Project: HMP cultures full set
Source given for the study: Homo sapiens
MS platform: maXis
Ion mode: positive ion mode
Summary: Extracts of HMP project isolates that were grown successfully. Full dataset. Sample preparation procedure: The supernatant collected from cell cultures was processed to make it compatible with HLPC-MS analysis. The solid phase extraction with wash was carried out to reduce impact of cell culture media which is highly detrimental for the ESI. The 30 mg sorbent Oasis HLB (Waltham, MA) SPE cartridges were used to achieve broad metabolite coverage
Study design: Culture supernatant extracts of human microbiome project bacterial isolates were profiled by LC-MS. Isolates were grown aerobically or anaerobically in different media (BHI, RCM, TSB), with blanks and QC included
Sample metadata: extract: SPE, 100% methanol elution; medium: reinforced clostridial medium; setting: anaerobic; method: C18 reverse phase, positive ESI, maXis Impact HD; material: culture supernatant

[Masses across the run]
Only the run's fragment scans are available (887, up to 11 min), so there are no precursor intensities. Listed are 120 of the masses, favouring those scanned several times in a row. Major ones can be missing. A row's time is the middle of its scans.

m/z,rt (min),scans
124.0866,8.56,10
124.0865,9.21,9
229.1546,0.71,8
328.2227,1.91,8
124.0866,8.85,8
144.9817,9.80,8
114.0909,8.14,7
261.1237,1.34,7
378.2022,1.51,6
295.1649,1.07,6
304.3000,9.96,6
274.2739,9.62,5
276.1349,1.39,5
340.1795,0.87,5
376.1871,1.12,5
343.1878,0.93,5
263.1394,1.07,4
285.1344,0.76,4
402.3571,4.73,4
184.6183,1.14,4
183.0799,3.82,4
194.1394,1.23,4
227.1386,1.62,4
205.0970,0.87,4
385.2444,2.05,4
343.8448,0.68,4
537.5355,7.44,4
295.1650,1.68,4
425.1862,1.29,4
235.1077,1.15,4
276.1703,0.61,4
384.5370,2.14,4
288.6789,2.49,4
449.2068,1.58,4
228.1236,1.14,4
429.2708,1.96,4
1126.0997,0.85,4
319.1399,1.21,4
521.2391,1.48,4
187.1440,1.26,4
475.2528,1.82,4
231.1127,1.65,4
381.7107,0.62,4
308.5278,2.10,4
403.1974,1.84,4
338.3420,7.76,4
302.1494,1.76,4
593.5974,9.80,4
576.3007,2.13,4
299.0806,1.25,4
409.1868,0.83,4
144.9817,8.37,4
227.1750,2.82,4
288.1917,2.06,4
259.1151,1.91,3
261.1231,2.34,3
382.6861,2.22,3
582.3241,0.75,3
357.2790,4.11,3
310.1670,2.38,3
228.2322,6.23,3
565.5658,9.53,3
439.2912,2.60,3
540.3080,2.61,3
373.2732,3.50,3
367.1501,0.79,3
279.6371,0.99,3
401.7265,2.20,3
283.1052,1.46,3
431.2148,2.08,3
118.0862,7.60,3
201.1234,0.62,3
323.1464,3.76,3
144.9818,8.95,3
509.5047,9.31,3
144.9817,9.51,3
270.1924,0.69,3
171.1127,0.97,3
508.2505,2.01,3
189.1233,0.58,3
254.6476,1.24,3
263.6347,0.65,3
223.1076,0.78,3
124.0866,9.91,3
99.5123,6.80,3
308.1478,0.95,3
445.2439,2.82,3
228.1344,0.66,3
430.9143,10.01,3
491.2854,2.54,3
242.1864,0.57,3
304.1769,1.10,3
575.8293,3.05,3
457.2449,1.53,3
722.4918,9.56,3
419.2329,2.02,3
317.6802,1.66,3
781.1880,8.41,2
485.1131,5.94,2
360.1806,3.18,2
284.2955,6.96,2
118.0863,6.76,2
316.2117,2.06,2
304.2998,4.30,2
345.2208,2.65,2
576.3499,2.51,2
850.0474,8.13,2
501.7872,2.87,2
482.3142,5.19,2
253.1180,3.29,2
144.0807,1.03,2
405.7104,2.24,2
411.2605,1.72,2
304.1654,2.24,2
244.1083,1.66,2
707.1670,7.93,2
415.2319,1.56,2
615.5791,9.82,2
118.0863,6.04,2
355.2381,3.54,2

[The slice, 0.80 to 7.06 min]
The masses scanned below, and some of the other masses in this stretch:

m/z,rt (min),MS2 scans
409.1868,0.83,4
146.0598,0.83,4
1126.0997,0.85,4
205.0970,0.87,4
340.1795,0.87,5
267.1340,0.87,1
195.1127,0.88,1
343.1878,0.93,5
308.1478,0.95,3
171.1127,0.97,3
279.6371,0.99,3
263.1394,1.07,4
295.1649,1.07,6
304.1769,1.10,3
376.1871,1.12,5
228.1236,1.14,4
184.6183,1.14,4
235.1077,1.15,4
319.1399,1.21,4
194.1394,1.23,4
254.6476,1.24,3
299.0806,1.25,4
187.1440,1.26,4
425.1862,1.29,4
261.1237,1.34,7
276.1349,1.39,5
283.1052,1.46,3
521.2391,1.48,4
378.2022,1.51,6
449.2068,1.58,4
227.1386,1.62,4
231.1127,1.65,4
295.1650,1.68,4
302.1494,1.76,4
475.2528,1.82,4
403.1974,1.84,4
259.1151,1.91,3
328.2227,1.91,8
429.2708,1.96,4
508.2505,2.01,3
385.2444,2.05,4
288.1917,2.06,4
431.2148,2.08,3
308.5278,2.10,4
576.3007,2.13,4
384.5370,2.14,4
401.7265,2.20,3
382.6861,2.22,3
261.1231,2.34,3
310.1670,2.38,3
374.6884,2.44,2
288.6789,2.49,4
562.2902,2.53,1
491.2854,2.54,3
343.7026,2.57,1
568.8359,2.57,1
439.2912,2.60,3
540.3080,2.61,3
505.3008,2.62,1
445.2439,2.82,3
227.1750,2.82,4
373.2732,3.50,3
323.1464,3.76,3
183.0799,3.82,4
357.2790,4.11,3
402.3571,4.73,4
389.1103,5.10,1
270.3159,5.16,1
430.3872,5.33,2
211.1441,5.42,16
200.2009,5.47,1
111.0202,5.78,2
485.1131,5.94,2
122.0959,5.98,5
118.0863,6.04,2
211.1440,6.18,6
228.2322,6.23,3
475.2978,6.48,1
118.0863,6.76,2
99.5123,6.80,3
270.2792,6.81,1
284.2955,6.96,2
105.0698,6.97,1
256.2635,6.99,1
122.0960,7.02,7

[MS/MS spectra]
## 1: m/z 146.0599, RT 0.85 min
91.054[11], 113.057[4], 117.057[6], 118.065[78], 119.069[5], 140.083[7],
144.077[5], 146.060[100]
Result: The ion is C9H8NO+. A better scan would help confirm this.
Peak assignments: 91.054 = C7H7+; 118.065 = C8H8N+; 146.060 = C9H8NO+ precursor

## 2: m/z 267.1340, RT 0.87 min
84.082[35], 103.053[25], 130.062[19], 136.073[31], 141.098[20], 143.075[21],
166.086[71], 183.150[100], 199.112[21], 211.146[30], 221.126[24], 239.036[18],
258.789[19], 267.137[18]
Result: Ion formula probably C13H19N2O4+. A better scan would help confirm this.

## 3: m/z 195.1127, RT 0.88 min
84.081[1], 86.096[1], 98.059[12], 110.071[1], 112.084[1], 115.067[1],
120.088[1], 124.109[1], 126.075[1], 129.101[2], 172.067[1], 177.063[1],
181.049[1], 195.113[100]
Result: Ion formula probably C10H15N2O2+.
Peak assignments: 84.081 = C5H10N+; 86.096 = C5H12N+; 98.059 = C5H8NO+; 129.101 = C6H13N2O+; 195.113 = C10H15N2O2+ precursor

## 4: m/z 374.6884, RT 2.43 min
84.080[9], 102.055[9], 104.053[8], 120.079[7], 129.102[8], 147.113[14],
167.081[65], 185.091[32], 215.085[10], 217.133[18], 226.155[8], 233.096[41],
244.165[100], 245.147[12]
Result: Fragments with one fitting formula: 102.055 C4H8NO2+, 84.080 C5H10N+.

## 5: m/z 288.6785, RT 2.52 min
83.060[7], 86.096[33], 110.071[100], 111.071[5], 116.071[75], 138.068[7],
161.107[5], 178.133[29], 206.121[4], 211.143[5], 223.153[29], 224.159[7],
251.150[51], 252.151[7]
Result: Fragments with one fitting formula: 86.096 C5H12N+, 83.060 C4H7N2+.

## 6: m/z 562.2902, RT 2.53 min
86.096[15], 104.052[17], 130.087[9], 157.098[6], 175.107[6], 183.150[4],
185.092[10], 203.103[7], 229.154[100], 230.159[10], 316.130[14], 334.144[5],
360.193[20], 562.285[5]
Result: C24H44N5O8S+; most likely C24H43N5O8S as [M+H]+. No structure assigned.
Peak assignments: 86.096 = C5H12N+; 104.052 = C4H10NS+; 130.087 = C6H12NO2+; 157.098 = C7H13N2O2+; 175.107 = C7H15N2O3+; 185.092 = C8H13N2O3+; 203.103 = C8H15N2O4+; 229.154 = C11H21N2O3+; 316.130 = C13H22N3O4S+; 360.193 = C16H30N3O4S+; 562.285 = C24H44N5O8S+ precursor

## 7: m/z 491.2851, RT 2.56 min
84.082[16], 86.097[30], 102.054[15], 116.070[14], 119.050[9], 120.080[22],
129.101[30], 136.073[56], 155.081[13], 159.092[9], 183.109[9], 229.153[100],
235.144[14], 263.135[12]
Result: Ion formula probably C25H39N4O6+.
Peak assignments: 86.097 = C5H12N+; 102.054 = C4H8NO2+; 116.070 = C5H10NO2+; 119.050 = C8H7O+; 120.080 = C8H10N+; 129.101 = C6H13N2O+; 155.081 = C7H11N2O2+; 159.092 = C10H11N2+; 183.109 = C4H15N4O4+; 229.153 = C11H21N2O3+; 235.144 = C13H19N2O2+; 263.135 = C9H19N4O5+
Ranked candidates for C25H38N4O6 [M+H]+: tyrosyl-l-valyl-l-prolyl-l-leucine, CC(C)CC(NC(=O)C1CCCN1C(=O)C(NC(=O)C(N)Cc1ccc(O)cc1)C(C)C)C(=O)O, p=0.20; CC(C)CC(NC(=O)C(NC(=O)C(N)Cc1ccc(O)cc1)C(C)C)C(=O)N1CCCC1C(=O)O (in silico), p=0.03; not listed, p=0.77

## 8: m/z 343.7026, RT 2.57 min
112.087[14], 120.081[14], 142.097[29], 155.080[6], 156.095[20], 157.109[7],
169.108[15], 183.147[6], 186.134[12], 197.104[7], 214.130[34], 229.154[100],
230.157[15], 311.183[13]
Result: Fragments with one fitting formula: 120.081 C8H10N+.

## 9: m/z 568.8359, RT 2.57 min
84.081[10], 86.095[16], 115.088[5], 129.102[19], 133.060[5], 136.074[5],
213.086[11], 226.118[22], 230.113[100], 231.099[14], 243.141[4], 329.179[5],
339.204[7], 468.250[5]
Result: Fragments with one fitting formula: 86.095 C5H12N+, 84.081 C5H10N+.

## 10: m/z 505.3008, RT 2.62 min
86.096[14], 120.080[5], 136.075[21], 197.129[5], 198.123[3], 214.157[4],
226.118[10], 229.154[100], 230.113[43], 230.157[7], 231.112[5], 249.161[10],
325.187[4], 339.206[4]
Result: C26H41N4O6+; most likely C26H40N4O6 as [M+H]+. No structure assigned.
Peak assignments: 86.096 = C5H12N+; 120.080 = C8H10N+; 136.075 = C8H10NO+; 197.129 = C10H17N2O2+; 226.118 = C10H16N3O3+; 229.154 = C11H21N2O3+; 230.113 = C9H16N3O4+; 231.112 = C13H15N2O2+; 249.161 = C14H21N2O2+; 325.187 = C15H25N4O4+; 339.206 = C21H27N2O2+

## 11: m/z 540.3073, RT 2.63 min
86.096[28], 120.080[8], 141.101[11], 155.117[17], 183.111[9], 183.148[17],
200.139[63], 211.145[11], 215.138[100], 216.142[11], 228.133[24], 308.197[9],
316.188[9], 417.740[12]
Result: Fragments with one fitting formula: 86.096 C5H12N+.

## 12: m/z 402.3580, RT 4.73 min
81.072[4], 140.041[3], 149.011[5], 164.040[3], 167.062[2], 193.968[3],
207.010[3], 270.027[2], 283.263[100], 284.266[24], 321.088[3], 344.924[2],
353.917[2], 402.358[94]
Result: Tentatively 2-hexadecanoyloxyethyl-bis(2-hydroxyethyl)-methylazanium, CCCCCCCCCCCCCCCC(=O)OCC[N+](C)(CCO)CCO or a related isomer (C23H48NO4, [M]+). A better scan would help confirm this.
Peak assignments: 283.263 = C18H35O2+; 402.358 = C23H48NO4+ precursor

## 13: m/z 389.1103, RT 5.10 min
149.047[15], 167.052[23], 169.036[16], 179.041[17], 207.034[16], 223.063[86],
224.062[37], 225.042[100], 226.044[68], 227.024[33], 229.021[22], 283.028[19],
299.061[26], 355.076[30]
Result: Likely siloxane background ion.

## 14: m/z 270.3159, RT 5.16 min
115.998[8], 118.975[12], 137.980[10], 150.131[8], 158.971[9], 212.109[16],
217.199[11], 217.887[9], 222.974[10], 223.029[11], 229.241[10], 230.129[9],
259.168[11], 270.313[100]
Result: Ion formula probably C18H40N+.

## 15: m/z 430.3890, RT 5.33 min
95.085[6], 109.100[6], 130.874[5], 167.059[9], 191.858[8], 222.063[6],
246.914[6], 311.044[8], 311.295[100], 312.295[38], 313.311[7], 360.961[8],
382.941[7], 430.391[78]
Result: Ion formula probably C25H52NO4+.
Peak assignments: 95.085 = C7H11+; 109.100 = C8H13+; 311.295 = C20H39O2+; 313.311 = C20H41O2+; 430.391 = C25H52NO4+ precursor

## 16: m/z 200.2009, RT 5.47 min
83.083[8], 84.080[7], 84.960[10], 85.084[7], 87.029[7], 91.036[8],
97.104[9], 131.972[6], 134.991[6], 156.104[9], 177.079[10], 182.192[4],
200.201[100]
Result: C12H26NO+; most likely C12H25NO as [M+H]+. No structure assigned.

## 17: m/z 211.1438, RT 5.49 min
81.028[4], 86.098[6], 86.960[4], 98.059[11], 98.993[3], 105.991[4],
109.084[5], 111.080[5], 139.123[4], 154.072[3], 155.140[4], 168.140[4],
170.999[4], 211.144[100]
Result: C11H19N2O2+; most likely C11H18N2O2 as [M+H]+. No structure assigned.

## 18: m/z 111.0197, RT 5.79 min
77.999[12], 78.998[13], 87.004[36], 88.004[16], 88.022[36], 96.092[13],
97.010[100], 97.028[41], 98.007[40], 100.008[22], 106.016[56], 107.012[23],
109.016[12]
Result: Ion formula probably C2H8O3P+. A better scan would help confirm this. Much of the strong signal is not assigned to this ion.

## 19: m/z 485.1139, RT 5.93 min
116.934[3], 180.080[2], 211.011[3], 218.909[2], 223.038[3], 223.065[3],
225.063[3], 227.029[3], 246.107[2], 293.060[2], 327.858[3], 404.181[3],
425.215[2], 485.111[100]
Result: Likely siloxane background ion.

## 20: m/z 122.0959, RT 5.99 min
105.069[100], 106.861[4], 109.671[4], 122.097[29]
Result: The ion is C8H12N+. A better scan would help confirm this.
Peak assignments: 105.069 = C8H9+; 122.097 = C8H12N+ precursor

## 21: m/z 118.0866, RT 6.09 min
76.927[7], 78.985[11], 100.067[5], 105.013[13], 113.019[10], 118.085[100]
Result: Ion formula probably C5H12NO2+.

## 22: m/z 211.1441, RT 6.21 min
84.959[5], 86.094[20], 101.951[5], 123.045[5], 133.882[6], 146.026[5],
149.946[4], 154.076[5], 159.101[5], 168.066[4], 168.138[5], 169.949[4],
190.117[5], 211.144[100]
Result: C11H19N2O2+; most likely C11H18N2O2 as [M+H]+. No structure assigned.

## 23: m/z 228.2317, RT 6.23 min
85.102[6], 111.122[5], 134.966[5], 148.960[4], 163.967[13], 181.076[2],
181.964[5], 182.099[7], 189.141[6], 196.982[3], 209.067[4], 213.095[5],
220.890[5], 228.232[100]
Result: Ion formula probably C14H30NO+. A better scan would help confirm this.

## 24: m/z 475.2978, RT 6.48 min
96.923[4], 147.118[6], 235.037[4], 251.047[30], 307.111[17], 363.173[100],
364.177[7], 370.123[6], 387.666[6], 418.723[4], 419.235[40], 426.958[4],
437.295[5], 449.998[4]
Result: Tentatively bis(2,4-ditert-butylphenyl) hydrogen phosphate, CC(C)(C)c1ccc(OP(=O)(O)Oc2ccc(C(C)(C)C)cc2C(C)(C)C)c(C(C)(C)C)c1 (C28H43O4P, [M+H]+). A better scan would help confirm this.
Peak assignments: 363.173 = C20H28O4P+; 419.235 = C24H36O4P+
Ranked candidates for C28H43O4P [M+H]+: bis(2,4-ditert-butylphenyl) hydrogen phosphate, CC(C)(C)c1ccc(OP(=O)(O)Oc2ccc(C(C)(C)C)cc2C(C)(C)C)c(C(C)(C)C)c1, p=0.53; bis(3,5-ditert-butylphenyl) hydrogen phosphate, CC(C)(C)c1cc(OP(=O)(O)Oc2cc(C(C)(C)C)cc(C(C)(C)C)c2)cc(C(C)(C)C)c1, p=0.03; not listed, p=0.44

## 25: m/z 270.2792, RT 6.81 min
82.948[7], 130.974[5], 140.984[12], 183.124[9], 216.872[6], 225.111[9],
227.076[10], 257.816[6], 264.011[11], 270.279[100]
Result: Ion formula probably C17H36NO+. A better scan would help confirm this.

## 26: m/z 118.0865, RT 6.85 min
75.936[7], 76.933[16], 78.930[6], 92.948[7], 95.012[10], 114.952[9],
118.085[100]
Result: Ion formula probably C5H12NO2+.

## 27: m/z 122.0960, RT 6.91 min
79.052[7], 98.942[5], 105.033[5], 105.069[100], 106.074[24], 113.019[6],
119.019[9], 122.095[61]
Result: The ion is C8H12N+. A better scan would help confirm this.
Peak assignments: 105.069 = C8H9+; 122.095 = C8H12N+ precursor

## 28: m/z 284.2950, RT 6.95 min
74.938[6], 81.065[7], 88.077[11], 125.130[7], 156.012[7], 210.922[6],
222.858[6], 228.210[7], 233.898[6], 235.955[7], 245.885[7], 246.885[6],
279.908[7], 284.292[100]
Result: Ion formula probably C18H38NO+.

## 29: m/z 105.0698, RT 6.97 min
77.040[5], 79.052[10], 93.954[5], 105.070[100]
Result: The ion is C8H9+. A better scan would help confirm this.

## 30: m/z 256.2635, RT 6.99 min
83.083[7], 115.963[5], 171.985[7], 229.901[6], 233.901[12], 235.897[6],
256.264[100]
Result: Ion formula probably C16H34NO+.

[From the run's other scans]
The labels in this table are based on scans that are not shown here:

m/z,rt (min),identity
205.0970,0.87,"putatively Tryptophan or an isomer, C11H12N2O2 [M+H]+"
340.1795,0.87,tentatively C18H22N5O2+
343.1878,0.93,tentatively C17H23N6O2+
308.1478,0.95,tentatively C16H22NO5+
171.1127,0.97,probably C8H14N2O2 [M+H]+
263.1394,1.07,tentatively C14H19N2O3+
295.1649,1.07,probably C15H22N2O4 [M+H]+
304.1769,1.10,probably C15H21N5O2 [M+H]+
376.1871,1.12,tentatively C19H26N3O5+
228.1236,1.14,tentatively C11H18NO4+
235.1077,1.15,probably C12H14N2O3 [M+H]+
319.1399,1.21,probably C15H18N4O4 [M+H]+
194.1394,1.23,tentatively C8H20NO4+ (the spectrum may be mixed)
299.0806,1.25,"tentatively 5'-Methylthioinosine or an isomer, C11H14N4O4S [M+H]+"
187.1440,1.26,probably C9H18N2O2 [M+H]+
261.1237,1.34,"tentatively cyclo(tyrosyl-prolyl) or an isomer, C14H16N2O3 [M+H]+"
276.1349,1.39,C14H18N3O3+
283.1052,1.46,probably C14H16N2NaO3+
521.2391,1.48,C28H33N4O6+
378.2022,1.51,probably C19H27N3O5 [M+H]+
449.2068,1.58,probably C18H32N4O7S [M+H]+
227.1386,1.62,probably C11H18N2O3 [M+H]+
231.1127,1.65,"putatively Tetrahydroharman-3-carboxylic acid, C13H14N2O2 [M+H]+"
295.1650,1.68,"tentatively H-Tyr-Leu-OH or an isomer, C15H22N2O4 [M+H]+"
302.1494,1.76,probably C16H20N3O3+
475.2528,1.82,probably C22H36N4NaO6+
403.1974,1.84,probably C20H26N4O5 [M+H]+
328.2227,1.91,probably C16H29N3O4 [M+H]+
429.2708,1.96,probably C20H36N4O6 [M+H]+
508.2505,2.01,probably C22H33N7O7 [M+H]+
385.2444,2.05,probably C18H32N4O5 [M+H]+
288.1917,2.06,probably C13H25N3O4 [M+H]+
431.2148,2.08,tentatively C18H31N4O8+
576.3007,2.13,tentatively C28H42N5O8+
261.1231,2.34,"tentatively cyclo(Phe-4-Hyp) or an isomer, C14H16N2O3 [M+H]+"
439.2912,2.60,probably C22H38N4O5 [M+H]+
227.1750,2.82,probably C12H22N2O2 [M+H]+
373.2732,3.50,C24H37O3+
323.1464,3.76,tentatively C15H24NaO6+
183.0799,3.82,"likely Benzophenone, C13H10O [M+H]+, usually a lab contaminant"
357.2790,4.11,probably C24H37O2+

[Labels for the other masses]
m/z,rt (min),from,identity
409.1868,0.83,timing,probably [2M+H]+ of the molecule that gives 205.0970 (putatively Tryptophan or an isomer)
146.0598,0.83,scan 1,probably C9H8NO+
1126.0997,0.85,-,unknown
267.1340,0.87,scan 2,tentatively C13H19N2O4+
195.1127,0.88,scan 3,tentatively C10H15N2O2+
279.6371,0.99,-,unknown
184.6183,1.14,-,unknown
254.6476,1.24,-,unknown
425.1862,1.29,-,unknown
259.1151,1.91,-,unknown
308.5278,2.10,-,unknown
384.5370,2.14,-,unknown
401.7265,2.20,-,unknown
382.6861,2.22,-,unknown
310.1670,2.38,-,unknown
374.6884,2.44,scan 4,unknown
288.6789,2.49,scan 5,unknown
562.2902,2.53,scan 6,probably C24H43N5O8S [M+H]+
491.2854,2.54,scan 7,tentatively C25H39N4O6+
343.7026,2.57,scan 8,unknown
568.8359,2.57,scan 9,unknown
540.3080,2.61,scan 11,unknown
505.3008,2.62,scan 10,probably C26H40N4O6 [M+H]+
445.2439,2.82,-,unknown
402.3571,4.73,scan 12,"tentatively 2-hexadecanoyloxyethyl-bis(2-hydroxyethyl)-methylazanium or an isomer, C23H48NO4 [M]+, usually a lab contaminant"
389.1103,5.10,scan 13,probably a siloxane background ion
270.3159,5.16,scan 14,tentatively C18H40N+
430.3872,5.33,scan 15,tentatively C25H52NO4+
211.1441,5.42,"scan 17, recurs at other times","probably C11H18N2O2 [M+H]+ (perhaps background, or a peak's tail)"
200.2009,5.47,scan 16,probably C12H25NO [M+H]+
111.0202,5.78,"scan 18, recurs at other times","tentatively C2H8O3P+ (the spectrum may be mixed) (perhaps background, or a peak's tail)"
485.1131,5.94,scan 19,probably a siloxane background ion
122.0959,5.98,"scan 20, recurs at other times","probably C8H12N+ (perhaps background, or a peak's tail)"
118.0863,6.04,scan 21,tentatively C5H12NO2+
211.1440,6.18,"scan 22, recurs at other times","probably C11H18N2O2 [M+H]+ (perhaps background, or a peak's tail)"
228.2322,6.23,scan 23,tentatively C14H30NO+
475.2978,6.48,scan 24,"tentatively bis(2,4-ditert-butylphenyl) hydrogen phosphate, C28H43O4P [M+H]+, usually a lab contaminant"
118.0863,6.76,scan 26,tentatively C5H12NO2+
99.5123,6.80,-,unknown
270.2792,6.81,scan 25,tentatively C17H36NO+
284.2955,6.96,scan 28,tentatively C18H38NO+
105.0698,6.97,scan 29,probably C8H9+
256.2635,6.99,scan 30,tentatively C16H34NO+
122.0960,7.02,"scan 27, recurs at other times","probably C8H12N+ (perhaps background, or a peak's tail)"

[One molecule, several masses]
- At 0.87 min, 2 masses probably come from one molecule, putatively Tryptophan or an isomer (C11H12N2O2): 205.0970 [M+H]+ and 409.1868 [2M+H]+.